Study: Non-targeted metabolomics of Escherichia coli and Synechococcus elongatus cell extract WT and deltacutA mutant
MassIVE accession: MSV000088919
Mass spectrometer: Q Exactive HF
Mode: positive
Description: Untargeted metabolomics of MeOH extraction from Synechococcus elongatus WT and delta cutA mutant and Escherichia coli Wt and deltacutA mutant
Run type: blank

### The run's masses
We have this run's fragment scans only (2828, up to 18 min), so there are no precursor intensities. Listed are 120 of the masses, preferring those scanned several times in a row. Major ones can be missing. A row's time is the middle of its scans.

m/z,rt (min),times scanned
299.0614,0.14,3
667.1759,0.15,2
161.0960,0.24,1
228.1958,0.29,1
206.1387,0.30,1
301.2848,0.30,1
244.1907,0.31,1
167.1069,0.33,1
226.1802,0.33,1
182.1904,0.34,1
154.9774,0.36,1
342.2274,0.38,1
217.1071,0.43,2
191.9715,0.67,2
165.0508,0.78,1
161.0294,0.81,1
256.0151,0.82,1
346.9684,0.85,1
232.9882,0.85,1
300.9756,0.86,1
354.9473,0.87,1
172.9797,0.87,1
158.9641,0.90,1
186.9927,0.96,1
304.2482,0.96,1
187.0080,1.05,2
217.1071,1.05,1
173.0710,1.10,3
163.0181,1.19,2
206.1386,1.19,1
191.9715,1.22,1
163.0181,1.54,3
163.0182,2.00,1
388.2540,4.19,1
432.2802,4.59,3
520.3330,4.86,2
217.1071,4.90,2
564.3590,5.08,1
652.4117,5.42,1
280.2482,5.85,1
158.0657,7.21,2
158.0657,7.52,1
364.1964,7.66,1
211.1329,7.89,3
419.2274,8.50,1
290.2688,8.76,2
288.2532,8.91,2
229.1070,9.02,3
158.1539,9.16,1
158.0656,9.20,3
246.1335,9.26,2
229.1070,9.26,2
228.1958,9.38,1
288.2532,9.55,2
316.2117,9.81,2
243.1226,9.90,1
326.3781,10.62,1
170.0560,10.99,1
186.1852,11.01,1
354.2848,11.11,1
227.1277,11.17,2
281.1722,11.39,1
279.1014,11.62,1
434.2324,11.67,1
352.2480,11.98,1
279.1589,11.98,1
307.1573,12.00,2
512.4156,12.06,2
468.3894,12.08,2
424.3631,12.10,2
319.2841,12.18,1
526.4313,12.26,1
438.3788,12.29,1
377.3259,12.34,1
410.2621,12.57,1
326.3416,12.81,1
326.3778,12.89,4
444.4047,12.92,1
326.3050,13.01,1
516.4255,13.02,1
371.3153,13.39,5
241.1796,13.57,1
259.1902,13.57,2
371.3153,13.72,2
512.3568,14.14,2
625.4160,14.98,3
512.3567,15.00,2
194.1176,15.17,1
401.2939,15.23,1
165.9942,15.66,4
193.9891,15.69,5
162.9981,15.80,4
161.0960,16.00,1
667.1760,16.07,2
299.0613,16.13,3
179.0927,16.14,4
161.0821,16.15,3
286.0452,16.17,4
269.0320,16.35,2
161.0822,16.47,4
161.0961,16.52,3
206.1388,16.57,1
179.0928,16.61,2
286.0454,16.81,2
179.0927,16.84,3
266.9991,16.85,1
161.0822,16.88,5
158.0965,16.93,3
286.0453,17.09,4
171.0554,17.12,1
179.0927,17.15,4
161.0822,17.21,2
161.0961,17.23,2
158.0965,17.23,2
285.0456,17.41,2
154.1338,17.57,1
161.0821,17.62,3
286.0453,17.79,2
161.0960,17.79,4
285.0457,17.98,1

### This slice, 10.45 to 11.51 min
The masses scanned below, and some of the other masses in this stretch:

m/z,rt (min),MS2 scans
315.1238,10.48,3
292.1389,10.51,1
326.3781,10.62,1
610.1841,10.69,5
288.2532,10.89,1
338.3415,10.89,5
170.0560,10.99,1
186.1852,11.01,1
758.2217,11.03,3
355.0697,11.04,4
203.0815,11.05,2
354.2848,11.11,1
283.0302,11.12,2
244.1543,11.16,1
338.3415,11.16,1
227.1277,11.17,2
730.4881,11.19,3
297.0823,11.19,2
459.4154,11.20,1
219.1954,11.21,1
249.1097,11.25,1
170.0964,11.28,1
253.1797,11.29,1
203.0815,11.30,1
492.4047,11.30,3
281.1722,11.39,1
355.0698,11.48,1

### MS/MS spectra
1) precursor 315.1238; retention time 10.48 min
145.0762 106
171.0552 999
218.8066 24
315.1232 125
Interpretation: [M+H]+ of C19H14N4O; best candidate, uncertain: 1,3-di(quinolin-6-yl)urea, O=C(Nc1ccc2ncccc2c1)Nc1ccc2ncccc2c1. Class: Quinolines and derivatives.
Structure candidates for C19H14N4O [M+H]+, most likely first: 1,3-di(quinolin-6-yl)urea, O=C(Nc1ccc2ncccc2c1)Nc1ccc2ncccc2c1 (0.69) | 1,3-bis(1,8-naphthyridin-2-yl)propan-2-one, O=C(Cc1ccc2cccnc2n1)Cc1ccc2cccnc2n1 (0.04) | none of these (0.27)
Assigned peaks: m/z 145.0762 C9H9N2+ | m/z 171.0552 C10H7N2O+ | m/z 315.1232 precursor

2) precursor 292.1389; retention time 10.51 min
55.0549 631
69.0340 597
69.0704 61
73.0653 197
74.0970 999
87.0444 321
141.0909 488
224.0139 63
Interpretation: Tentative composition C12H22NO7+.
Assigned peaks: m/z 55.0549 C4H7+ | m/z 69.0340 C4H5O+ | m/z 69.0704 C5H9+ | m/z 73.0653 C4H9O+ | m/z 74.0970 C4H12N+ | m/z 87.0444 C4H7O2+ | m/z 141.0909 C8H13O2+

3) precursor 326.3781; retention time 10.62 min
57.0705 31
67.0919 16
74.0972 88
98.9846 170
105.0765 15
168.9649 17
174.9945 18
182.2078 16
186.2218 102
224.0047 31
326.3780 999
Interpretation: The ion is C22H48N+.

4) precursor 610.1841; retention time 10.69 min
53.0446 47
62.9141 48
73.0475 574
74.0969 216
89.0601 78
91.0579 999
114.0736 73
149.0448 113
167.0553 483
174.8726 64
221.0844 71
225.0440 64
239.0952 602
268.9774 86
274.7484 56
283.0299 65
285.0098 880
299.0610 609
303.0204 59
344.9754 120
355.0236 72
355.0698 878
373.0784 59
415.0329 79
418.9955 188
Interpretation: Reads as siloxane background ion.

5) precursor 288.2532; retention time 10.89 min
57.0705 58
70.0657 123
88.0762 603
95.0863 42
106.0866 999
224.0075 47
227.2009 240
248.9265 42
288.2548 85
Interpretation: Level 2: Lauryl diethanolamide | C16H33NO3 | [M+H]+ | CCCCCCCCCCCC(=O)N(CCO)CCO Chain isomers are possible. Compound class: Fatty Acyls.
Assigned peaks: m/z 57.0705 C4H9+ | m/z 70.0657 C4H8N+ | m/z 88.0762 C4H10NO+ | m/z 95.0863 C7H11+ | m/z 106.0866 C4H12NO2+ | m/z 227.2009 C14H27O2+ (C2H7NO lost) | m/z 288.2548 precursor

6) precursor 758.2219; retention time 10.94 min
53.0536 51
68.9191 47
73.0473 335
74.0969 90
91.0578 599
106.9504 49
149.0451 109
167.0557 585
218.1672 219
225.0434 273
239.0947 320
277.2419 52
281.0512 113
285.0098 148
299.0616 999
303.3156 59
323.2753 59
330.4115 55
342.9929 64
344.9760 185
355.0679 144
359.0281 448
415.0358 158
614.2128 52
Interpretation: By mass alone: 149.0451 C5H9O5+, 74.0969 C4H12N+.

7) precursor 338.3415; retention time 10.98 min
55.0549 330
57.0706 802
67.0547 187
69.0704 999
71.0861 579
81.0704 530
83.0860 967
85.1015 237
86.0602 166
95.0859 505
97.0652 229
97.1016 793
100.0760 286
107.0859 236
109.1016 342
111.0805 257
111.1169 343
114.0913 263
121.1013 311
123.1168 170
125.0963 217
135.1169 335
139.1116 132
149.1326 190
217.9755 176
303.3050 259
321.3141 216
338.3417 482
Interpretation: Likely formula C22H43NO ([M+H]+, ion C22H44NO+). Class: Fatty Acyls.
Assigned peaks: m/z 55.0549 C4H7+ | m/z 57.0706 C4H9+ | m/z 67.0547 C5H7+ | m/z 69.0704 C5H9+ | m/z 71.0861 C5H11+ | m/z 81.0704 C6H9+ | m/z 83.0860 C6H11+ | m/z 85.1015 C6H13+ | m/z 86.0602 C4H8NO+ | m/z 95.0859 C7H11+ | m/z 97.0652 C6H9O+ | m/z 97.1016 C7H13+ | m/z 100.0760 C5H10NO+ | m/z 107.0859 C8H11+ | m/z 109.1016 C8H13+ | m/z 111.0805 C7H11O+ | m/z 111.1169 C8H15+ | m/z 114.0913 C6H12NO+ | m/z 121.1013 C9H13+ | m/z 123.1168 C9H15+ | m/z 125.0963 C8H13O+ | m/z 135.1169 C10H15+ | m/z 139.1116 C9H15O+ | m/z 149.1326 C11H17+ | m/z 303.3050 C22H39+ (H2O + NH3 lost) | m/z 338.3417 precursor

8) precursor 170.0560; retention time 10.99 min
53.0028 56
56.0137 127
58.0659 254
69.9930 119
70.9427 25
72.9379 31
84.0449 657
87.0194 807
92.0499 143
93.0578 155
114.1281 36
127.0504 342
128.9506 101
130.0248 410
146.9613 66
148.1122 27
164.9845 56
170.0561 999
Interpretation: Likely formula C6H7N3O3 ([M+H]+, ion C6H8N3O3+).
Structure candidates for C6H7N3O3 [M+H]+, most likely first: 6-prop-2-enoxy-1H-1,3,5-triazine-2,4-dione, C=CCOc1nc(=O)[nH]c(=O)[nH]1 (0.12) | 1-prop-2-enyl-1,3,5-triazinane-2,4,6-trione, C=CCn1c(=O)[nH]c(=O)[nH]c1=O (0.12) | none of these (0.76)
Assigned peaks: m/z 53.0028 C3HO+ | m/z 56.0137 C2H2NO+ | m/z 58.0659 C3H8N+ | m/z 69.9930 C2NO2+ | m/z 84.0449 C4H6NO+ (C2H2N2O2 lost) | m/z 87.0194 C2H3N2O2+ (C4H5NO lost) | m/z 127.0504 C5H7N2O2+ (HNCO lost) | m/z 130.0248 C3H4N3O3+ (C3H4 lost) | m/z 170.0561 precursor

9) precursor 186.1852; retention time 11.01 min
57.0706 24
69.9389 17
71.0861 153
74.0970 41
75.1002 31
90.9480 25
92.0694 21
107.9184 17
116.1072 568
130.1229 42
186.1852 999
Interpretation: Likely formula C11H23NO ([M+H]+, ion C11H24NO+).
Structure candidates for C11H23NO [M+H]+, most likely first: CCC(C)CNC(=O)C(C)C(C)C (in silico) (0.12) | 3-methyl-N-(2-methylbutyl)pentanamide, CCC(C)CNC(=O)CC(C)CC (0.07) | N-[(2S)-2-methylbutyl]hexanamide, CCCCCC(=O)NCC(C)CC (0.04) | none of these (0.77)
Assigned peaks: m/z 57.0706 C4H9+ | m/z 71.0861 C5H11+ | m/z 74.0970 C4H12N+ | m/z 116.1072 C6H14NO+ (C5H10 lost) | m/z 130.1229 C7H16NO+ (C4H8 lost) | m/z 186.1852 precursor

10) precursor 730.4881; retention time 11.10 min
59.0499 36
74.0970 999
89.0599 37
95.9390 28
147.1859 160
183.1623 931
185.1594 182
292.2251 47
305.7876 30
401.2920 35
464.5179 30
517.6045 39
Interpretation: Tentative formulas, best first: C42H68NO9+ 0.40. By mass alone: 74.0970 C4H12N+.

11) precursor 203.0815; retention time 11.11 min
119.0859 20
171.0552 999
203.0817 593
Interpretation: Likely formula C11H10N2O2 ([M+H]+, ion C11H11N2O2+).
Assigned peaks: m/z 171.0552 C10H7N2O+ (CH4O lost) | m/z 203.0817 precursor

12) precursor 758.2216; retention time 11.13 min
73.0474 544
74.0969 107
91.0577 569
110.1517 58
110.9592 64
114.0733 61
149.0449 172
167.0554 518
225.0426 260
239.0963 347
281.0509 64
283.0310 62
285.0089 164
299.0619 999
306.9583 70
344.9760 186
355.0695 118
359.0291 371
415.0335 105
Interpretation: Reads as siloxane background ion.

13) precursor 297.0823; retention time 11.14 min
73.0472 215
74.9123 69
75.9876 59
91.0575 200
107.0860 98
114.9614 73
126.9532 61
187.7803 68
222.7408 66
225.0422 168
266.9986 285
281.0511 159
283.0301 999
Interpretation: Likely iron adduct ion: FeC10H25O4S+.

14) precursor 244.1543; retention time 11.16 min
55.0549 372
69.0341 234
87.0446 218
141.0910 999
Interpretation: Likely Butane-1,4-diyl bis(2-methylprop-2-enoate), C=C(C)C(=O)OCCCCOC(=O)C(=C)C or a close isomer (C12H18O4, [M+NH4]+).
Structure candidates for C12H18O4 [M+NH4]+, most likely first: Butane-1,4-diyl bis(2-methylprop-2-enoate), C=C(C)C(=O)OCCCCOC(=O)C(=C)C (0.41) | 1,3-Butyleneglycol dimethacrylate, C=C(C)C(=O)OCCC(C)OC(=O)C(=C)C (0.27) | none of these (0.32)
Assigned peaks: m/z 55.0549 C4H7+ | m/z 69.0341 C4H5O+ | m/z 87.0446 C4H7O2+ | m/z 141.0910 C8H13O2+

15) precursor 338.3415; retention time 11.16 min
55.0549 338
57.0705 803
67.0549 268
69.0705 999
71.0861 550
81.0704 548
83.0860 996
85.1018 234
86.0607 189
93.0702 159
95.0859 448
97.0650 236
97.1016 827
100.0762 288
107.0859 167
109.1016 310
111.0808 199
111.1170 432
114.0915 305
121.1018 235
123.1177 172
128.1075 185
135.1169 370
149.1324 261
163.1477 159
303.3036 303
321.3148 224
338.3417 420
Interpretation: Likely formula C22H43NO ([M+H]+, ion C22H44NO+). Class: Fatty Acyls.
Assigned peaks: m/z 55.0549 C4H7+ | m/z 57.0705 C4H9+ | m/z 67.0549 C5H7+ | m/z 69.0705 C5H9+ | m/z 71.0861 C5H11+ | m/z 81.0704 C6H9+ | m/z 83.0860 C6H11+ | m/z 85.1018 C6H13+ | m/z 86.0607 C4H8NO+ | m/z 93.0702 C7H9+ | m/z 95.0859 C7H11+ | m/z 97.0650 C6H9O+ | m/z 97.1016 C7H13+ | m/z 100.0762 C5H10NO+ | m/z 107.0859 C8H11+ | m/z 109.1016 C8H13+ | m/z 111.0808 C7H11O+ | m/z 111.1170 C8H15+ | m/z 114.0915 C6H12NO+ | m/z 121.1018 C9H13+ | m/z 123.1177 C9H15+ | m/z 128.1075 C7H14NO+ | m/z 135.1169 C10H15+ | m/z 149.1324 C11H17+ | m/z 163.1477 C12H19+ | m/z 338.3417 precursor

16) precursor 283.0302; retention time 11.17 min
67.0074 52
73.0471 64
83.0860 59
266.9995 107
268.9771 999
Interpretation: Reads as inorganic or metal-containing ion.

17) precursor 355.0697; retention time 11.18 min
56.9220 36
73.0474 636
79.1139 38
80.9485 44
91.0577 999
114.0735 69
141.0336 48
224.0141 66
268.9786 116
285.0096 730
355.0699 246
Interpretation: Reads as siloxane background ion.

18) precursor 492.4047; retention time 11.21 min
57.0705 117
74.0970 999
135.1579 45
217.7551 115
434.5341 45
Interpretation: Tentative composition C30H54NO4+.
Assigned peaks: m/z 57.0705 C4H9+

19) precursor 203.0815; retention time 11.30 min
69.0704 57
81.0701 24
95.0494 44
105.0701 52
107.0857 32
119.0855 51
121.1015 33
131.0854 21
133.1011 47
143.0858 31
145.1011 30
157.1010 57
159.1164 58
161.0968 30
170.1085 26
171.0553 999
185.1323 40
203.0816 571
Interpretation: Likely formula C11H10N2O2 ([M+H]+, ion C11H11N2O2+).
Assigned peaks: m/z 95.0494 C6H7O+ | m/z 105.0701 C8H9+ (C3H2N2O2 lost) | m/z 119.0855 C9H11+ (C2N2O2 lost) | m/z 171.0553 C10H7N2O+ (CH4O lost) | m/z 203.0816 precursor

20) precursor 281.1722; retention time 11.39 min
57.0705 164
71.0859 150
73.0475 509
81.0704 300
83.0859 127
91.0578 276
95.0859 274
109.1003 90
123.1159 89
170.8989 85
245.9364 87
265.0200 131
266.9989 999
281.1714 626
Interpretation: Tentative composition C14H26NaO4+. This spectrum alone may not be enough to confirm it.

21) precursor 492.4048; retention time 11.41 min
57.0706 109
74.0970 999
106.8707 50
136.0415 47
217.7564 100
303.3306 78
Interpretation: Tentative formulas, best first: C30H54NO4+ 0.56. If right, neutral C30H53NO4, [M+H]+. Assuming C30H54NO4+: fragments: 74.0970 C4H12N+, 57.0706 C4H9+.

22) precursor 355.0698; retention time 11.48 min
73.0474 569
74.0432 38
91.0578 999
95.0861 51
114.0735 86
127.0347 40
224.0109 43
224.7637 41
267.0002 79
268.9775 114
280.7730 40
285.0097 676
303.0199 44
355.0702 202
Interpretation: Reads as siloxane background ion.

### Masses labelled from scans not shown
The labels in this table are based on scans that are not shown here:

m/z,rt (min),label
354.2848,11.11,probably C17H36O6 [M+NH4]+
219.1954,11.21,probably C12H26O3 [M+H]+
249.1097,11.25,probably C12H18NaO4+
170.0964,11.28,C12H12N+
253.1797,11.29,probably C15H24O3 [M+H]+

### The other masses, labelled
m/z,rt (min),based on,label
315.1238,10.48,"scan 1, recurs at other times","tentatively 1,3-di(quinolin-6-yl)urea, C19H14N4O [M+H]+ (perhaps background, or a peak's tail)"
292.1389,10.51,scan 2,tentatively C12H22NO7+
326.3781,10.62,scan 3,probably C22H48N+
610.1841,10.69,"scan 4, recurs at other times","probably a siloxane background ion (perhaps background, or a peak's tail)"
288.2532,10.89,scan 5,"putatively Lauryl diethanolamide or an isomer, C16H33NO3 [M+H]+, usually a lab contaminant"
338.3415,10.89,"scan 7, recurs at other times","probably C22H43NO [M+H]+ (perhaps background, or a peak's tail)"
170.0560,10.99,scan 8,probably C6H7N3O3 [M+H]+
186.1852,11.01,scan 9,probably C11H23NO [M+H]+
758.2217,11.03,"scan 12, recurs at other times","probably a siloxane background ion (perhaps background, or a peak's tail)"
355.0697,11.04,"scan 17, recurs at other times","probably a siloxane background ion (perhaps background, or a peak's tail)"
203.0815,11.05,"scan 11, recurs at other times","probably C11H10N2O2 [M+H]+ (perhaps background, or a peak's tail)"
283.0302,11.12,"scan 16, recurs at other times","probably an inorganic or metal-containing ion (perhaps background, or a peak's tail)"
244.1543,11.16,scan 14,"likely Butane-1,4-diyl bis(2-methylprop-2-enoate) or an isomer, C12H18O4 [M+NH4]+, usually a lab contaminant"
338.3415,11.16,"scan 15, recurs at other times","probably C22H43NO [M+H]+ (perhaps background, or a peak's tail)"
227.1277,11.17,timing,"probably [M+H]+ of the molecule that gives 244.1543 (likely Butane-1,4-diyl bis(2-methylprop-2-enoate) or an isomer), usually a lab contaminant"
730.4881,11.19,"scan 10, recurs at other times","no label (perhaps background, or a peak's tail)"
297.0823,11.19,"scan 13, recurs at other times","probably an iron adduct ion (perhaps background, or a peak's tail)"
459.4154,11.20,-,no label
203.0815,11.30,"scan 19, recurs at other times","probably C11H10N2O2 [M+H]+ (perhaps background, or a peak's tail)"
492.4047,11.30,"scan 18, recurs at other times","tentatively C30H54NO4+ (perhaps background, or a peak's tail)"
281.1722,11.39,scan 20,tentatively C14H26NaO4+
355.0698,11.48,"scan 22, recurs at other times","probably a siloxane background ion (perhaps background, or a peak's tail)"

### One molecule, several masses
- At 11.16 min, 2 masses probably come from one molecule, likely Butane-1,4-diyl bis(2-methylprop-2-enoate) or an isomer (C12H18O4), usually a lab contaminant: 244.1543 [M+NH4]+ and 227.1277 [M+H]+.